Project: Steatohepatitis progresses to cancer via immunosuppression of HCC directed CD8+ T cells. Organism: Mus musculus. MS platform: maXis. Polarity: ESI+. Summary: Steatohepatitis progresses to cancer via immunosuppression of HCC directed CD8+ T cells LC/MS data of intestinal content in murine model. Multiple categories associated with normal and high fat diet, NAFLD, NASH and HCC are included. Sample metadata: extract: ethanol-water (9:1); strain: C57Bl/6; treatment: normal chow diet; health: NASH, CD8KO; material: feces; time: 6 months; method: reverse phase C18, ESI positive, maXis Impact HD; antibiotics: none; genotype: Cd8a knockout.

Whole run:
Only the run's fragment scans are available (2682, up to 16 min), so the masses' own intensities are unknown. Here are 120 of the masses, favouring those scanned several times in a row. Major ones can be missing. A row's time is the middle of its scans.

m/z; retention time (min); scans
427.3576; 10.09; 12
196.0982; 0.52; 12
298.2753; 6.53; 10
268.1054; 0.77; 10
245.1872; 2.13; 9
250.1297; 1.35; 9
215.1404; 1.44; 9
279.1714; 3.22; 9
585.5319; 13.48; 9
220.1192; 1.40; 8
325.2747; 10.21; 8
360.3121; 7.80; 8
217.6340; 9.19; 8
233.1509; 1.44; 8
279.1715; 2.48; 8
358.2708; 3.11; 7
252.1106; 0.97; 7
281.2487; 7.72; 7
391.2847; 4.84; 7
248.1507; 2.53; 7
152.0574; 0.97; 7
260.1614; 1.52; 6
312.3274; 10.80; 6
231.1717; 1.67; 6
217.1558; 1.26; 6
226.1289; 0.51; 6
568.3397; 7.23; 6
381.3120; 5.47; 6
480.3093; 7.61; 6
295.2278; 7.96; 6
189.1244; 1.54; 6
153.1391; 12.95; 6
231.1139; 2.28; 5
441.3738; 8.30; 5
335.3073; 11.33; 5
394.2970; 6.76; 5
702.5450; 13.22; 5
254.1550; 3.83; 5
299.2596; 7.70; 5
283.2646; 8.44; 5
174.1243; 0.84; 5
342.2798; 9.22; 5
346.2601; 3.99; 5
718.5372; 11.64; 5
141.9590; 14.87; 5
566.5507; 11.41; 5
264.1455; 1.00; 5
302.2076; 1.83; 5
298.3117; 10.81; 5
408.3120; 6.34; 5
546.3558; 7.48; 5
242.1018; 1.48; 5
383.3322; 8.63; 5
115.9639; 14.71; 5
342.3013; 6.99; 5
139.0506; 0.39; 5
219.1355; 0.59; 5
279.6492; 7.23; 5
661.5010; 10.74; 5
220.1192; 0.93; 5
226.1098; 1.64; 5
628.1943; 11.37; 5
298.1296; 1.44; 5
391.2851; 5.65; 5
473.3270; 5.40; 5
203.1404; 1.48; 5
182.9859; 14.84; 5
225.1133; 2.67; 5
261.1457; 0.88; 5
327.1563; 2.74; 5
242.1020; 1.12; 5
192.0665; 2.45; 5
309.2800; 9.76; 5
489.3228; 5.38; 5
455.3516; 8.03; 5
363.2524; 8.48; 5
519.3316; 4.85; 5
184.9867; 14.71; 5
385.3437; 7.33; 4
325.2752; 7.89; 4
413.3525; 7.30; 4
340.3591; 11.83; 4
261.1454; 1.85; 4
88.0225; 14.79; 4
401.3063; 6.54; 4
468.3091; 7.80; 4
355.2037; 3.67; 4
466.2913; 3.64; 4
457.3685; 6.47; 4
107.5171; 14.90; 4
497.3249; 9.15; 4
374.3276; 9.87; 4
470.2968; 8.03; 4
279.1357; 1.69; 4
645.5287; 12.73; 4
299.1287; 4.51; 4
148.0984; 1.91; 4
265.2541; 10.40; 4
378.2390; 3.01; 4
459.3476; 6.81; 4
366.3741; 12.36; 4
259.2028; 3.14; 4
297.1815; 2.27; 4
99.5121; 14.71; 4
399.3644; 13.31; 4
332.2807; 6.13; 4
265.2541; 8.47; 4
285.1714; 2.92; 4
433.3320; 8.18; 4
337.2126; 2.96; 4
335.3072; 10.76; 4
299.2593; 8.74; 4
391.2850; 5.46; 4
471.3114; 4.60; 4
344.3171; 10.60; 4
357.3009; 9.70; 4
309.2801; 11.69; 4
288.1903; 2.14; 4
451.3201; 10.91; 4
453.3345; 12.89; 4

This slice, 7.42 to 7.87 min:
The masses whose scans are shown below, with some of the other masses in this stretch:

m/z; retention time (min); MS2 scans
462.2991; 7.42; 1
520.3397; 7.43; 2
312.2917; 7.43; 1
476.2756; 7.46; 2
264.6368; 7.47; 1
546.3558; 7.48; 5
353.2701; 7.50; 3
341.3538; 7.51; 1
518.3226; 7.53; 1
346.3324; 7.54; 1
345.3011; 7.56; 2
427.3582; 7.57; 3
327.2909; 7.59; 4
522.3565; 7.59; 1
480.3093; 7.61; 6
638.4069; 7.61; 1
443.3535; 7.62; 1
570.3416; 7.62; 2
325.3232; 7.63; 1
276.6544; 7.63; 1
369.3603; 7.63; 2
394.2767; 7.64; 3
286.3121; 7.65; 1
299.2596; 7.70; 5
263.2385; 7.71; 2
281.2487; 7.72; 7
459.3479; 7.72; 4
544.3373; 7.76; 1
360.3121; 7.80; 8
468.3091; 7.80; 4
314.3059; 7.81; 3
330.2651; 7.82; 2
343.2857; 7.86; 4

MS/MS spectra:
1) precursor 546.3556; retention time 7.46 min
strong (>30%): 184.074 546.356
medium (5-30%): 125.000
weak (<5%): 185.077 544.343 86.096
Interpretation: Probably LPC 20:3, C28H52NO7P, as [M+H]+. Estimated probability 0.72.
Assigned peaks: 125.000 = C2H6O4P+; 184.074 = C5H15NO4P+; 546.356 = C28H53NO7P+ precursor

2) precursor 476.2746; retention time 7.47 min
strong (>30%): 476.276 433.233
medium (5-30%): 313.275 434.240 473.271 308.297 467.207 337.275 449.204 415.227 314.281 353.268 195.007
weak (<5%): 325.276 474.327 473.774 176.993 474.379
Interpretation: Probably LPE 16:0, C21H44NO7P, as [M+Na]+. Estimated probability 0.76.
Assigned peaks: 176.993 = C3H7NaO5P+; 308.297 = C20H38NO+; 313.275 = C19H37O3+; 325.276 = C20H37O3+; 353.268 = C19H38NaO4+; 433.233 = C19H39NaO7P+ (C2H5N lost); 476.276 = C21H44NNaO7P+ precursor

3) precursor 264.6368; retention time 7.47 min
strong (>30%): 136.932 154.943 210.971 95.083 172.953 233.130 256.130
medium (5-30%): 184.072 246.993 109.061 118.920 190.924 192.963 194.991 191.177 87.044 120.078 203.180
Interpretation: Reads as inorganic or metal-containing ion. A better scan would help confirm this. Estimated probability 0.51.

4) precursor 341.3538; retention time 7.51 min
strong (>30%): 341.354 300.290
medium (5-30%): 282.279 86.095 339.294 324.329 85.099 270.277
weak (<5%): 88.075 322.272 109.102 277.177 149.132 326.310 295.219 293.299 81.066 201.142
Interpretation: Neutral losses: NH3 to 324.329, C3H9N to 282.279. By mass alone: 109.102 C8H13+, 88.075 C4H10NO+, 86.095 C5H12N+.

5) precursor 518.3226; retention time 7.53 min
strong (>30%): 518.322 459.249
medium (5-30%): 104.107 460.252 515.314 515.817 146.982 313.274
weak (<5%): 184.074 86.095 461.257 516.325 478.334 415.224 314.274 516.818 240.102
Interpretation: Tentatively the lipid LPC 16:0 (C24H50NO7P, [M+Na]+). Estimated probability 0.68.
Assigned peaks: 104.107 = C5H14NO+; 146.982 = C2H5NaO4P+; 313.274 = C19H37O3+; 459.249 = C21H41NaO7P+ (C3H9N lost); 518.322 = C24H50NNaO7P+ precursor

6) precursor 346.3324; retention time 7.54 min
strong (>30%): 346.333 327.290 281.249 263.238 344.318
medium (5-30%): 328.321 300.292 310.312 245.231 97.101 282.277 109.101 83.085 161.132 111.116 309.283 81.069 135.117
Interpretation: Composition C20H44NO3+; not identified further. A better scan would help confirm this.

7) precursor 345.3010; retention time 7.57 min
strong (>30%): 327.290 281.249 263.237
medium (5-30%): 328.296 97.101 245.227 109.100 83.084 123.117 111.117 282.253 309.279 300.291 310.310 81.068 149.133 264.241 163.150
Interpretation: Ion C20H41O4+, likely [M+H]+ of C20H40O4; structure open. Estimated probability 0.99. Class: Fatty Acyls.
Assigned peaks: 83.084 = C6H11+; 97.101 = C7H13+; 109.100 = C8H13+; 111.117 = C8H15+; 123.117 = C9H15+; 149.133 = C11H17+; 245.227 = C18H29+; 263.237 = C18H31O+; 281.249 = C18H33O2+; 309.279 = C20H37O2+ (2 H2O lost); 327.290 = C20H39O3+ (H2O lost)

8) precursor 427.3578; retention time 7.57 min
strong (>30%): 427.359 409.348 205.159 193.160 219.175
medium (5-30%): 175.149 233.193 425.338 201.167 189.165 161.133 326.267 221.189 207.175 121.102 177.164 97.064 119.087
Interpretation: Ion C29H47O2+, likely [M+H]+ of C29H46O2; structure open. Estimated probability 0.83. Class: Prenol lipids.
Assigned peaks: 97.064 = C6H9O+; 121.102 = C9H13+; 161.133 = C12H17+; 175.149 = C13H19+; 177.164 = C13H21+; 189.165 = C14H21+; 193.160 = C13H21O+; 205.159 = C14H21O+; 207.175 = C14H23O+; 219.175 = C15H23O+; 221.189 = C15H25O+; 409.348 = C29H45O+ (H2O lost); 427.359 = C29H47O2+ precursor

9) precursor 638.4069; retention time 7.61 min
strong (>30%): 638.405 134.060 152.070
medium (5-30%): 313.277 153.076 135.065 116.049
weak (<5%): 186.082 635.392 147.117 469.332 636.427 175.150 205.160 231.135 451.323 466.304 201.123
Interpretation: Ion C38H56NO7+, likely [M+H]+ of C38H55NO7; structure open. Estimated probability 0.94. Class: Prenol lipids.
Ranked candidates for C38H55NO7 [M+H]+: CNc1ccccc1C(=O)OC1CC2(C)C(O)CC3(C)C(C(=O)CC4C5(C)CCC(O)C(C)(CO)C5CCC43C)C2CC1(C)C=O, p=44%; CNc1ccccc1C(=O)OC1CC2(C)C(O)CC3(C)C4(C)CCC5C(C)(CO)C(O)CCC5(C)C4CC4OC43C2CC1(C)C=O, p=18%; other, p=38%
Assigned peaks: 116.049 = C8H6N+; 134.060 = C8H8NO+; 147.117 = C11H15+; 152.070 = C8H10NO2+; 175.150 = C13H19+; 469.332 = C30H45O4+; 638.405 = C38H56NO7+ precursor

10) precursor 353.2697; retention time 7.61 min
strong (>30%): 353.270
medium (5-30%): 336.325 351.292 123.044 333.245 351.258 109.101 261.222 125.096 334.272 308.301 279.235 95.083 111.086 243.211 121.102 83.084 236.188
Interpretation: Tentative composition C21H37O4+. A better scan would help confirm this.

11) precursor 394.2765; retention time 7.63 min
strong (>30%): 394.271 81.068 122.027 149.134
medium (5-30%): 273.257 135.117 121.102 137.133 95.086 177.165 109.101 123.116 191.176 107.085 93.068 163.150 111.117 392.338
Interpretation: Composition C23H40NO2S+; not identified further. Estimated probability 1.00. Class: Prenol lipids.
Assigned peaks: 95.086 = C7H11+; 107.085 = C8H11+; 109.101 = C8H13+; 111.117 = C8H15+; 121.102 = C9H13+; 122.027 = C3H8NO2S+; 123.116 = C9H15+; 135.117 = C10H15+; 137.133 = C10H17+; 149.134 = C11H17+; 177.165 = C13H21+; 273.257 = C20H33+

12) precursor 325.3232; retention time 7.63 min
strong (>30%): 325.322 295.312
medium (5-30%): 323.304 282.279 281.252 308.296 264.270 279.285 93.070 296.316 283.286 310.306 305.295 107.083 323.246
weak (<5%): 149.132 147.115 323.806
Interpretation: Tentative composition C20H41N2O+. A better scan would help confirm this. Estimated probability 0.62.
Assigned peaks: 93.070 = C7H9+; 149.132 = C11H17+; 264.270 = C18H34N+ (C2H7NO lost); 282.279 = C18H36NO+ (C2H5N lost); 295.312 = C19H39N2+ (CH2O lost); 308.296 = C20H38NO+ (NH3 lost); 325.322 = C20H41N2O+ precursor

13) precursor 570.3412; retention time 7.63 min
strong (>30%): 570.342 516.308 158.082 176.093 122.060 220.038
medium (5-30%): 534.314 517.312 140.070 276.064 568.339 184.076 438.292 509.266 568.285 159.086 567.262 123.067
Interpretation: Neutral losses: 3 H2O to 516.308.

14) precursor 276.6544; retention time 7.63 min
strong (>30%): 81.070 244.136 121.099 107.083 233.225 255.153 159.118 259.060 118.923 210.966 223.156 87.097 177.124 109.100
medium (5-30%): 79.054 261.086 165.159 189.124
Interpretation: No annotation.

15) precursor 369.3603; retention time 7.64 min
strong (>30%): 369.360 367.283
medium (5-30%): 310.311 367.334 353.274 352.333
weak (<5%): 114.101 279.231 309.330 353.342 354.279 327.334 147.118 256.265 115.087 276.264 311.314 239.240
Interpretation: Tentative composition C21H45N4O+. A better scan would help confirm this.

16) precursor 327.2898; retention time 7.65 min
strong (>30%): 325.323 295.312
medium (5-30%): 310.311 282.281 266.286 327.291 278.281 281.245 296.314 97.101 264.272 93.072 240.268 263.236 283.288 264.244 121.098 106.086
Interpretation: Comes out with scan 7, and the two masses fit one molecule, C20H40O4, as [M+H]+ there and [M+H-H2O]+ here. The ion is then C20H39O3+.

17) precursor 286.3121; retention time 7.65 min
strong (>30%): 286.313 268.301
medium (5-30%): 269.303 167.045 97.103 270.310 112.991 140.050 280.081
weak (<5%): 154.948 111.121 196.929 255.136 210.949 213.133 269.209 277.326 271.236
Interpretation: Tentatively the lipid SPB 18:0;O (C18H39NO, [M+H]+). Estimated probability 0.52.
Assigned peaks: 268.301 = C18H38N+ (H2O lost); 286.313 = C18H40NO+ precursor

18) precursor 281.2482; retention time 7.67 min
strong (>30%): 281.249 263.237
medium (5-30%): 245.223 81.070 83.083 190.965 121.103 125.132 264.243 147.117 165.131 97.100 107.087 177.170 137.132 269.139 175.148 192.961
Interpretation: Composition C18H33O2+; not identified further.

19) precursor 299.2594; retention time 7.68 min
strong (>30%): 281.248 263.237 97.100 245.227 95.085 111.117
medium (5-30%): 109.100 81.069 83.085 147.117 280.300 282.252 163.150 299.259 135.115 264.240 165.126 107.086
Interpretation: Composition C18H35O3+; not identified further. Estimated probability 1.00.
Assigned peaks: 81.069 = C6H9+; 83.085 = C6H11+; 95.085 = C7H11+; 97.100 = C7H13+; 107.086 = C8H11+; 111.117 = C8H15+; 147.117 = C11H15+; 163.150 = C12H19+; 245.227 = C18H29+ (3 H2O lost); 263.237 = C18H31O+ (2 H2O lost); 281.248 = C18H33O2+ (H2O lost); 299.259 = C18H35O3+ precursor

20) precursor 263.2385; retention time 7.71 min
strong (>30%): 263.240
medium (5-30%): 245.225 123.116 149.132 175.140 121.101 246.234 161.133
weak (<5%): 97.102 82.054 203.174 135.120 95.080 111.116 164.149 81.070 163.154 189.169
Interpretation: Tentative formulas, best first: C18H31O+ 0.93. Assuming C18H31O+: assigned product ions: 245.225 C18H29+, 161.133 C12H17+, 149.132 C11H17+, 123.116 C9H15+, 121.101 C9H13+, 111.116 C8H15+, 97.102 C7H13+, 81.070 C6H9+.

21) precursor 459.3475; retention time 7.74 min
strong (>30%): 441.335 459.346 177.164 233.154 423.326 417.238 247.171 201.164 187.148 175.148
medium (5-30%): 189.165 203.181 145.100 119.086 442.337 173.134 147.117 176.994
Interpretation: Composition C29H47O4+; not identified further. Estimated probability 1.00. Class: Prenol lipids.
Assigned peaks: 119.086 = C9H11+; 145.100 = C11H13+; 147.117 = C11H15+; 173.134 = C13H17+; 175.148 = C13H19+; 177.164 = C13H21+; 187.148 = C14H19+; 189.165 = C14H21+; 201.164 = C15H21+; 203.181 = C15H23+; 233.154 = C15H21O2+; 247.171 = C16H23O2+; 423.326 = C29H43O2+ (2 H2O lost); 441.335 = C29H45O3+ (H2O lost); 459.346 = C29H47O4+ precursor

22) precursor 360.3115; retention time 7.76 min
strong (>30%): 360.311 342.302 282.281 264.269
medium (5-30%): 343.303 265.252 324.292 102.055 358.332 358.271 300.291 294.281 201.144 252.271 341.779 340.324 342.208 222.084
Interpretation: Tentatively the lipid Cer 20:0;O3 (C20H41NO4, [M+H]+). Estimated probability 0.62.
Assigned peaks: 102.055 = C4H8NO2+; 252.271 = C17H34N+; 264.269 = C18H34N+; 265.252 = C18H33O+; 282.281 = C18H36NO+ (C2H6O3 lost); 294.281 = C19H36NO+; 300.291 = C18H38NO2+ (C2H4O2 lost); 324.292 = C20H38NO2+ (2 H2O lost); 342.302 = C20H40NO3+ (H2O lost); 360.311 = C20H42NO4+ precursor

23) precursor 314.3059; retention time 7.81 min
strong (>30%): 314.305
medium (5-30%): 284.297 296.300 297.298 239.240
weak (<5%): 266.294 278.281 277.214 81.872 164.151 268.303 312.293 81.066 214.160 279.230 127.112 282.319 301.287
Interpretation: Composition C19H40NO2+; not identified further.

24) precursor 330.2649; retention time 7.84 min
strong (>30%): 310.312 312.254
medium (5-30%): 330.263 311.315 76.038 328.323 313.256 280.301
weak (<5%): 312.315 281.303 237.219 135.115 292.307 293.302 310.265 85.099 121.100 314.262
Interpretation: Tentative composition C18H36NO4+. A better scan would help confirm this. Much of the strong signal is not assigned to this ion.

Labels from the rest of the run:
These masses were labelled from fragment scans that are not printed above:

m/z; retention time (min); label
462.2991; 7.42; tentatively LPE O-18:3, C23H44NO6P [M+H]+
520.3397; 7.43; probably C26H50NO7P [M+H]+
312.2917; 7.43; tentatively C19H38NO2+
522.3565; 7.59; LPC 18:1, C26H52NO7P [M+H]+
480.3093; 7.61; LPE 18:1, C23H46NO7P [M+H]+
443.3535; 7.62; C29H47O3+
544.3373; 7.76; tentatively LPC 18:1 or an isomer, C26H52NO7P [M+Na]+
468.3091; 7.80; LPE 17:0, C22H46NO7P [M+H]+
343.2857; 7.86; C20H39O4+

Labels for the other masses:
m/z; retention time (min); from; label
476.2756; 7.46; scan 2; likely LPE 16:0, C21H44NO7P [M+Na]+
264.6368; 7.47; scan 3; probably an inorganic or metal-containing ion
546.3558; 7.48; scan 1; likely LPC 20:3, C28H52NO7P [M+H]+
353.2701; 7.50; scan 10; tentatively C21H37O4+
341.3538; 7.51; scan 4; unassigned
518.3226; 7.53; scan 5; tentatively LPC 16:0, C24H50NO7P [M+Na]+
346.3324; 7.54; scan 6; probably C20H44NO3+
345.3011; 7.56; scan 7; probably C20H40O4 [M+H]+
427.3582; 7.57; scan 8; probably C29H46O2 [M+H]+
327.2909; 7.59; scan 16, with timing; probably [M+H-H2O]+ of the molecule that gives 345.3011 (C20H40O4)
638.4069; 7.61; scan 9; probably C38H55NO7 [M+H]+
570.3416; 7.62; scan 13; unassigned
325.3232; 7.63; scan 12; tentatively C20H41N2O+
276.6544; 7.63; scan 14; unassigned
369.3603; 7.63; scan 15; tentatively C21H45N4O+
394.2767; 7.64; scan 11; C23H40NO2S+
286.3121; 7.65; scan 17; tentatively SPB 18:0;O, C18H39NO [M+H]+
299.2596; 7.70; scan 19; C18H35O3+
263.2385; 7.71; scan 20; unassigned
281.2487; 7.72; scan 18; probably C18H33O2+
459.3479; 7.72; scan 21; C29H47O4+
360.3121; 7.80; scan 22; tentatively Cer 20:0;O3, C20H41NO4 [M+H]+
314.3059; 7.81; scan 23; probably C19H40NO2+
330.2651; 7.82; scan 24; tentatively C18H36NO4+ (the spectrum may be mixed)

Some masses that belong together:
- At 7.56 min, 2 masses probably come from one molecule, C20H40O4: 345.3011 [M+H]+ and 327.2909 [M+H-H2O]+.